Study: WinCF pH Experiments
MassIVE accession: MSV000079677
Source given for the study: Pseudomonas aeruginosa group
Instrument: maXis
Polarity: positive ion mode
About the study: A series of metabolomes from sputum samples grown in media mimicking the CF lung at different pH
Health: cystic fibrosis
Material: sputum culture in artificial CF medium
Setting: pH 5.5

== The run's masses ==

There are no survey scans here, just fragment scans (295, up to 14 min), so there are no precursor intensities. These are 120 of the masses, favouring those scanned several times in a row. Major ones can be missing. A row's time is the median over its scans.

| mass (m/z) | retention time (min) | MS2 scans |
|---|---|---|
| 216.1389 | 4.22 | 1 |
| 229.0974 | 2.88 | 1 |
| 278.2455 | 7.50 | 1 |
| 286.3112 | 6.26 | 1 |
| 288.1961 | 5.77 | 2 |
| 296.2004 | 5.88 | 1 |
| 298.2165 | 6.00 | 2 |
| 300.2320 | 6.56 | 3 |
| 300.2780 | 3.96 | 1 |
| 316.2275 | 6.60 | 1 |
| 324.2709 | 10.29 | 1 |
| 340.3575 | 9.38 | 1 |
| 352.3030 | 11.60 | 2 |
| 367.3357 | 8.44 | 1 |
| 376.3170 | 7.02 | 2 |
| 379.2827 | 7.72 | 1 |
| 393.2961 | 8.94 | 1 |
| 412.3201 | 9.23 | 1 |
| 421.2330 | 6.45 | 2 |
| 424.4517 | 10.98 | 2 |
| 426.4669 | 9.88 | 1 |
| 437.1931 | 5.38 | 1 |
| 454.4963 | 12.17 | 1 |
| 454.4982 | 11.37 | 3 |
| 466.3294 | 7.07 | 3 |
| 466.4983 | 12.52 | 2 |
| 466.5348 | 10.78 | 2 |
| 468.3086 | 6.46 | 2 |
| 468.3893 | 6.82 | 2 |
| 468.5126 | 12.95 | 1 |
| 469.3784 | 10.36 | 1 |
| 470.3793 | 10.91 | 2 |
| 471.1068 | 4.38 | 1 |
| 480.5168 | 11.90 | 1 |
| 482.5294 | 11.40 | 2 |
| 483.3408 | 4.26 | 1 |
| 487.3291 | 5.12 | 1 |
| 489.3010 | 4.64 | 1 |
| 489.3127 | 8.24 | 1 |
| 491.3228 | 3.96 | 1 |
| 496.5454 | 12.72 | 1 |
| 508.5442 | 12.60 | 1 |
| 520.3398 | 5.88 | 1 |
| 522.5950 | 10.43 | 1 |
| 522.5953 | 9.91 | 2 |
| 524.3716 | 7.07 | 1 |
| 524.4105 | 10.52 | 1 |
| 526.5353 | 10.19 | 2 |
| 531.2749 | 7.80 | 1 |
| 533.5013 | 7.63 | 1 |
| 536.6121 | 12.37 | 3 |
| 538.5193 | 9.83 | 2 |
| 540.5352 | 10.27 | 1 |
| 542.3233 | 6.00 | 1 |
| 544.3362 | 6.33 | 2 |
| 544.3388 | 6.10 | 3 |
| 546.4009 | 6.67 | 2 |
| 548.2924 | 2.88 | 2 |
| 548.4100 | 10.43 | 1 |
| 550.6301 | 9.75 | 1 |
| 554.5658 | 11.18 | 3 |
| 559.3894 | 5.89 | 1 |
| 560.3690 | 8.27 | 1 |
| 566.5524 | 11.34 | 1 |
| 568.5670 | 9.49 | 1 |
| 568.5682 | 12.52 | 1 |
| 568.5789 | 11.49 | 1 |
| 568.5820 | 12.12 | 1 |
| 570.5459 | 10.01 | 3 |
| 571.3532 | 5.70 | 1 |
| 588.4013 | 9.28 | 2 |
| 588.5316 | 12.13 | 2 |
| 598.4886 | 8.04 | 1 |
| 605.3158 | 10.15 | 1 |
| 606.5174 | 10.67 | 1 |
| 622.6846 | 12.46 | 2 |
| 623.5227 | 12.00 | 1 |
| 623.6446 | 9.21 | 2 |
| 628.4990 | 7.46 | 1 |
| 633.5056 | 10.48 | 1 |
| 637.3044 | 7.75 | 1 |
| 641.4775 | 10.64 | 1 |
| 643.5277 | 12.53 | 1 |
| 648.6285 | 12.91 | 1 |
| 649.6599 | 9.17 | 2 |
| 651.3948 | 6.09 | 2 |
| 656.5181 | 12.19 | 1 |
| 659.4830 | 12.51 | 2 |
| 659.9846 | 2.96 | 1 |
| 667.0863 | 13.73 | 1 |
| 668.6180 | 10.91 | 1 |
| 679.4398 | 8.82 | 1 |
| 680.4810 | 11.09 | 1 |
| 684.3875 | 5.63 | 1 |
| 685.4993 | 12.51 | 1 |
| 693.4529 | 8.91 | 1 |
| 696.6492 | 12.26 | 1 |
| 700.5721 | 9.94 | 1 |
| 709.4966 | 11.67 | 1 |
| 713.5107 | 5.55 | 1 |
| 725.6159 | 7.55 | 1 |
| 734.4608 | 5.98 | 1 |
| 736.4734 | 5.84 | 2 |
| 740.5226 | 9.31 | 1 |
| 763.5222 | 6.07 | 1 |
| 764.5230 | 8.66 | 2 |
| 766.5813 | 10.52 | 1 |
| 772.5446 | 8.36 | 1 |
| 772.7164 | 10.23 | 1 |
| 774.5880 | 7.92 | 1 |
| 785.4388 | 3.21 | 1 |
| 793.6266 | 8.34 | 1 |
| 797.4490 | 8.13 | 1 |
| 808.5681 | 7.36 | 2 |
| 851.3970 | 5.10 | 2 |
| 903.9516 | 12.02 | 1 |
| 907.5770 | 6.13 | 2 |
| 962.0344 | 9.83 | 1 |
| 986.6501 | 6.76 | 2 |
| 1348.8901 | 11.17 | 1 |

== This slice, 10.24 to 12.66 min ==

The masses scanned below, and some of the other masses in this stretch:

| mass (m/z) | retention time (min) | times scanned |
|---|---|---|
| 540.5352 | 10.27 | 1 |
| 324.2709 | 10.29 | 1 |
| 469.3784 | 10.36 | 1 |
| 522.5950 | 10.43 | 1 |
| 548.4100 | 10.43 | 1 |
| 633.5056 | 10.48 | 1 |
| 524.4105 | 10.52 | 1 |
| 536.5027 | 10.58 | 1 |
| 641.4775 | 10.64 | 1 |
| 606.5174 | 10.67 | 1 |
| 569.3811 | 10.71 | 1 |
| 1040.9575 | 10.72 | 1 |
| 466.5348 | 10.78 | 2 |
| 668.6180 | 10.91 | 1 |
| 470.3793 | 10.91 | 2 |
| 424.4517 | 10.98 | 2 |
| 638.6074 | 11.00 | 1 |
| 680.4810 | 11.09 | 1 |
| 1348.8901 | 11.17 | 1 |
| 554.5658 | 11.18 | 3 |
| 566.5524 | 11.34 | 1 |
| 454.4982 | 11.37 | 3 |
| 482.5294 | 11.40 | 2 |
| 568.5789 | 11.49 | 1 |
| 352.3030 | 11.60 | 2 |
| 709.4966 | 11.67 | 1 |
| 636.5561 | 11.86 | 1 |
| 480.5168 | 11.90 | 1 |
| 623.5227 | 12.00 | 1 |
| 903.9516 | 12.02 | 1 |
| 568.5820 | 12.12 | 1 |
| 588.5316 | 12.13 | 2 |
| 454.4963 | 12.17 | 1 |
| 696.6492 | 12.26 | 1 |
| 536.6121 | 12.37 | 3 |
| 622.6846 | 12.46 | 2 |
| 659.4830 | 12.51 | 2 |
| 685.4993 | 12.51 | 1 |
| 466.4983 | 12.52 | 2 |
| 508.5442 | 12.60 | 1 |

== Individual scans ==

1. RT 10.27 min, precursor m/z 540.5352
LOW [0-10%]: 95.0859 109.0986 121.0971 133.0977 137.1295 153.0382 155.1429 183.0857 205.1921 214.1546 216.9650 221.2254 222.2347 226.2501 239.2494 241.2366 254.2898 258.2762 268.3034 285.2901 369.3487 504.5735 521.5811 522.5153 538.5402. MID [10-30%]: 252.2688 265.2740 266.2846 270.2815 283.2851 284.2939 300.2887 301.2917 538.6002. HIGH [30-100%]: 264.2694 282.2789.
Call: Ion formula C34H70NO3+; adduct and structure open.
Peaks: 300.2887: C18H38NO2+; 284.2939: C18H38NO+; 282.2789: C18H36NO+; 266.2846: C18H36N+; 264.2694: C18H34N+; 252.2688: C17H34N+; 221.2254: C16H29+; 155.1429: C10H19O+; 95.0859: C7H11+

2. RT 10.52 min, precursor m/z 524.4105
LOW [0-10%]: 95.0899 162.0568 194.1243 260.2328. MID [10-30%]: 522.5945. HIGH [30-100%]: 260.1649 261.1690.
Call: Tentative composition C34H54NO3+.
Peaks: 260.1649: C16H22NO2+

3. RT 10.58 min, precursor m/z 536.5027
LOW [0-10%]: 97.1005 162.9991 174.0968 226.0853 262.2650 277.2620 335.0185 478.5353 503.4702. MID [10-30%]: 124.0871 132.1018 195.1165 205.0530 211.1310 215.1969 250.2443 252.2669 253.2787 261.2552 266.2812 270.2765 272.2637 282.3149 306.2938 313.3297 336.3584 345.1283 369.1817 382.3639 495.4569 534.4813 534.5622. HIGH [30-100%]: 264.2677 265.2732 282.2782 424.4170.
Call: [M+H]+ of Cer 18:1;O2/16:1, C34H65NO3 (rule-based lipid annotation).
Peaks: 424.4170: C27H54NO2+ loss of C7H12O; 282.3149: C19H40N+; 282.2782: C18H36NO+; 264.2677: C18H34N+; 252.2669: C17H34N+; 132.1018: C6H14NO2+; 97.1005: C7H13+

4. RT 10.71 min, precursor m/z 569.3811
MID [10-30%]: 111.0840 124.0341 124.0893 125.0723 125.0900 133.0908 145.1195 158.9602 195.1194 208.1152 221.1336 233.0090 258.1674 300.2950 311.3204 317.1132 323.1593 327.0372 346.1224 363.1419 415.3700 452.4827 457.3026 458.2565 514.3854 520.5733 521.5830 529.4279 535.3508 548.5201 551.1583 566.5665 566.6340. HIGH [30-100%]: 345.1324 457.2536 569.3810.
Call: Tentative composition C33H54NaO6+. Much of the strong signal is not assigned to this ion.

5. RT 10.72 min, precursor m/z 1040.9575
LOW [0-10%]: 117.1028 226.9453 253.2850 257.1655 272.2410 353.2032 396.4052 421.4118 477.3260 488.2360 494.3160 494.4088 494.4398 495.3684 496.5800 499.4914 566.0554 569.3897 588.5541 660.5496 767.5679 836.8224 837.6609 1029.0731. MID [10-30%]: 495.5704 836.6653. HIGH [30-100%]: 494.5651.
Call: Tentative composition C67H126NO6+. Class: Glycerolipids.
Peaks: 836.8224: C57H106NO2+; 588.5541: C35H74NO5+; 495.3684: C29H51O6+; 494.5651: C34H72N+

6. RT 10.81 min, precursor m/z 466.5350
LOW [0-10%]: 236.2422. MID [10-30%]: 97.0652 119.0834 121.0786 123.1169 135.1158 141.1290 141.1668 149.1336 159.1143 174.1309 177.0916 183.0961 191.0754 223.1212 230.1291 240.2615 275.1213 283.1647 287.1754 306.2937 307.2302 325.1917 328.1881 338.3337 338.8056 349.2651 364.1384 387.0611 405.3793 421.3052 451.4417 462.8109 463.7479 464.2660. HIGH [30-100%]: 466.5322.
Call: Tentative composition C32H68N+. Much of the strong signal is not assigned to this ion.

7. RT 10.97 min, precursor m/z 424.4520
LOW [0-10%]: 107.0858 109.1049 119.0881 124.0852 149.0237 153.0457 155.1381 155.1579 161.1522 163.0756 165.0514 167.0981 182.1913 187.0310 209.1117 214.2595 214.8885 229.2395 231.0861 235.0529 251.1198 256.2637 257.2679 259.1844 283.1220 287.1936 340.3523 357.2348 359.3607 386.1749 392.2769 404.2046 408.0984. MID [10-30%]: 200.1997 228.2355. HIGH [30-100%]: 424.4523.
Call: Tentative composition C28H58NO+.

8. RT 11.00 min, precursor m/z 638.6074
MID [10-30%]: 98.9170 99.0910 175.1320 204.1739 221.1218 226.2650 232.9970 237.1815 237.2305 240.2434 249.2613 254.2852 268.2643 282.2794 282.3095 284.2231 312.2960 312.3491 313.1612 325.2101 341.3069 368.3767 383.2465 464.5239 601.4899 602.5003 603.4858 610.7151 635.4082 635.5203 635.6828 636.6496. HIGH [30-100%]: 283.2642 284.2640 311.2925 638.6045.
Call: Tentative composition C40H80NO4+.

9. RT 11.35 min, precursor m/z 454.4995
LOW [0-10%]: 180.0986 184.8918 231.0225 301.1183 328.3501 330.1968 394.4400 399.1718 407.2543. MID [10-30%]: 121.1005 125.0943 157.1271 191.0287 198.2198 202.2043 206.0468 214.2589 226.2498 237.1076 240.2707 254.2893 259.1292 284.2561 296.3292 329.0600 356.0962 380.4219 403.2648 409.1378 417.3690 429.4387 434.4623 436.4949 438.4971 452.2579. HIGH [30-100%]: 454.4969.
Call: Tentative composition C30H64NO+. This scan alone may not settle the call. Much of the strong signal is not assigned to this ion.

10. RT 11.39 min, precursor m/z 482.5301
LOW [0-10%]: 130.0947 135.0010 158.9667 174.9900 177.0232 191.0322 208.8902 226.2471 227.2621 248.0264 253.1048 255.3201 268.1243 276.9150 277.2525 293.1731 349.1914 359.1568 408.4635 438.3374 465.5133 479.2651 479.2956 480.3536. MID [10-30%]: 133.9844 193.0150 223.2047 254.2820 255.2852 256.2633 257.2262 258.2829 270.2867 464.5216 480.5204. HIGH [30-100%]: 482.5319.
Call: Tentative composition C32H68NO+. This scan alone may not settle the call.

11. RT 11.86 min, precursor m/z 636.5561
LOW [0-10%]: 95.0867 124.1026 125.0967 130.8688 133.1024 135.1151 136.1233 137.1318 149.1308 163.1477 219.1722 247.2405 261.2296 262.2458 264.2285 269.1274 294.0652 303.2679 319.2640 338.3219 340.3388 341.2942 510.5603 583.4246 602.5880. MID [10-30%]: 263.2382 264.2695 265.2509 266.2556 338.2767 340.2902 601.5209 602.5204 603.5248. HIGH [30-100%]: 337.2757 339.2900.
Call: Ion formula C39H74NO5+; adduct and structure open. Class: Glycerolipids.
Peaks: 603.5248: C38H69NO4+•; 601.5209: C39H69O4+ loss of H2O + NH3; 339.2900: C21H39O3+; 337.2757: C24H35N+•; 319.2640: C21H35O2+; 303.2679: C21H35O+; 265.2509: C18H33O+; 264.2695: C18H34N+; 263.2382: C18H31O+; 247.2405: C18H31+; 163.1477: C12H19+; 137.1318: C10H17+; 125.0967: C8H13O+

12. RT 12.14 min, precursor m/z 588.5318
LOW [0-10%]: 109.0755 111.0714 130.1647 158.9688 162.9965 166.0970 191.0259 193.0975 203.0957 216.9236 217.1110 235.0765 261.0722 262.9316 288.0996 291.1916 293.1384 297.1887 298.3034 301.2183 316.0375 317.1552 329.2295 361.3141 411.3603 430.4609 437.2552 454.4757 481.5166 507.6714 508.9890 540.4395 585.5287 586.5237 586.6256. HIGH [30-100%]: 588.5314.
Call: Ion formula C36H71NNaO3+; adduct and structure open. This ion alone may not settle the call.

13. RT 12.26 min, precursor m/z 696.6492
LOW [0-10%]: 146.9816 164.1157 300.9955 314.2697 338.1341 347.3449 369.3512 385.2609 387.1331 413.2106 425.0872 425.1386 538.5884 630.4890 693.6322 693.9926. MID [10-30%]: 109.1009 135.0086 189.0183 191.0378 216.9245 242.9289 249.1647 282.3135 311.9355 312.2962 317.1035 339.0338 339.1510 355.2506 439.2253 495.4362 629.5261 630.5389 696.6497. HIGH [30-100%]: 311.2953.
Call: Tentative composition C43H86NO5+.

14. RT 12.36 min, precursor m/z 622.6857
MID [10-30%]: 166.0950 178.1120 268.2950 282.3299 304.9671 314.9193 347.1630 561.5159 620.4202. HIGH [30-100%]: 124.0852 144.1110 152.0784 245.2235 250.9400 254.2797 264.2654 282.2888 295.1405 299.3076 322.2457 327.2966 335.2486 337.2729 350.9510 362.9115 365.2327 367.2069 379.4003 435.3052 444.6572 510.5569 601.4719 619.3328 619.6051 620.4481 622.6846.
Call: Tentative composition C42H88NO+. This scan alone may not settle the call.

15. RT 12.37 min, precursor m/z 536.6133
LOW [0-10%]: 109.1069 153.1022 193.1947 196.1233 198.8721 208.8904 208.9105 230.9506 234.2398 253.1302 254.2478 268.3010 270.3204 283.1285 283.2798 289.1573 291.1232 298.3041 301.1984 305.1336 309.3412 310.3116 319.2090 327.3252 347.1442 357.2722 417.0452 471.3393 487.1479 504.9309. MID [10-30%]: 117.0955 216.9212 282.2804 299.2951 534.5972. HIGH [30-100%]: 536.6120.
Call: Tentative composition C37H78N+.

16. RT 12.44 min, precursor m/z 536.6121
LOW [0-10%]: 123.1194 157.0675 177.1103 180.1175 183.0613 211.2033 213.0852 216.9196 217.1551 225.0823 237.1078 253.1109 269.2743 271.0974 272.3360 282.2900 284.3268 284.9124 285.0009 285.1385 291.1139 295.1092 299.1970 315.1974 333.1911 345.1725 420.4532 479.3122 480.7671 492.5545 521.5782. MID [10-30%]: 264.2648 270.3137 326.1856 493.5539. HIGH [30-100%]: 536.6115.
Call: Tentative composition C37H78N+.

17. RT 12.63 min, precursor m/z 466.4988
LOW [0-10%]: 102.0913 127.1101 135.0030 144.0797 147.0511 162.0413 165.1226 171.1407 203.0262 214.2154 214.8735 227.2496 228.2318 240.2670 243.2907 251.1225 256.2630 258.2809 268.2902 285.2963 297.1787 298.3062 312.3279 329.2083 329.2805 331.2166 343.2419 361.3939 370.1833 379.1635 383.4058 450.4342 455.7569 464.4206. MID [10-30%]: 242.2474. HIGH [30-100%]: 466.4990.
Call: Tentative composition C31H64NO+.

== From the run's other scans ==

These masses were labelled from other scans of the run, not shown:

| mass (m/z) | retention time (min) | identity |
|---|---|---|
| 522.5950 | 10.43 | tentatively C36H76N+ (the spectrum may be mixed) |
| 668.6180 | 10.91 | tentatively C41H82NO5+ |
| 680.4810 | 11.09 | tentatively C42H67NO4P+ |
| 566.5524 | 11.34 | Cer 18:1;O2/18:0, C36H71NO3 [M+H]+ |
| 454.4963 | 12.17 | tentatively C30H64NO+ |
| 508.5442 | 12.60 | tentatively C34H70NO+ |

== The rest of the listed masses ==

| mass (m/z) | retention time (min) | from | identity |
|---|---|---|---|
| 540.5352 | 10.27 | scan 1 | C34H70NO3+ |
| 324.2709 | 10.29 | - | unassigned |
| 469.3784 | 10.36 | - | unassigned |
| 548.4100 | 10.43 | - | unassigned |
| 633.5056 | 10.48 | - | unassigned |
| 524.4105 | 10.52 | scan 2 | tentatively C34H54NO3+ |
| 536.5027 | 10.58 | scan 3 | Cer 18:1;O2/16:1, C34H65NO3 [M+H]+ |
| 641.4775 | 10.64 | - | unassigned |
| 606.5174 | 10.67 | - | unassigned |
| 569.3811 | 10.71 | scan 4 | tentatively C33H54NaO6+ (the spectrum may be mixed) |
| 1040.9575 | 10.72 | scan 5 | tentatively C67H126NO6+ |
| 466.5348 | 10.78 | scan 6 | tentatively C32H68N+ (the spectrum may be mixed) |
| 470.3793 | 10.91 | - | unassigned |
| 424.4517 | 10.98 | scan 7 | tentatively C28H58NO+ |
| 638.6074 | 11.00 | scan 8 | tentatively C40H80NO4+ |
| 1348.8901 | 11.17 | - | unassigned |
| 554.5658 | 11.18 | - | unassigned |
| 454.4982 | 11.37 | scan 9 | tentatively C30H64NO+ (the spectrum may be mixed) |
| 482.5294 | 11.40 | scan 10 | tentatively C32H68NO+ |
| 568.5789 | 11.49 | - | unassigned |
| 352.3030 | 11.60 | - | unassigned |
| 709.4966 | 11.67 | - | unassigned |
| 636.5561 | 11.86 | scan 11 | C39H74NO5+ |
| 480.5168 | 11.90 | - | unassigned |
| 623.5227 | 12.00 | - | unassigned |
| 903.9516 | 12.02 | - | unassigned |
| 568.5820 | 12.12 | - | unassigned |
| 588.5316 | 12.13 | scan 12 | probably C36H71NNaO3+ |
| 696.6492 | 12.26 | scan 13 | tentatively C43H86NO5+ |
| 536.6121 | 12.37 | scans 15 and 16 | tentatively C37H78N+ |
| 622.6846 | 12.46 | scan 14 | tentatively C42H88NO+ |
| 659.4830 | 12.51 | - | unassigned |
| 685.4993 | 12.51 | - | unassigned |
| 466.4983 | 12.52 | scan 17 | tentatively C31H64NO+ |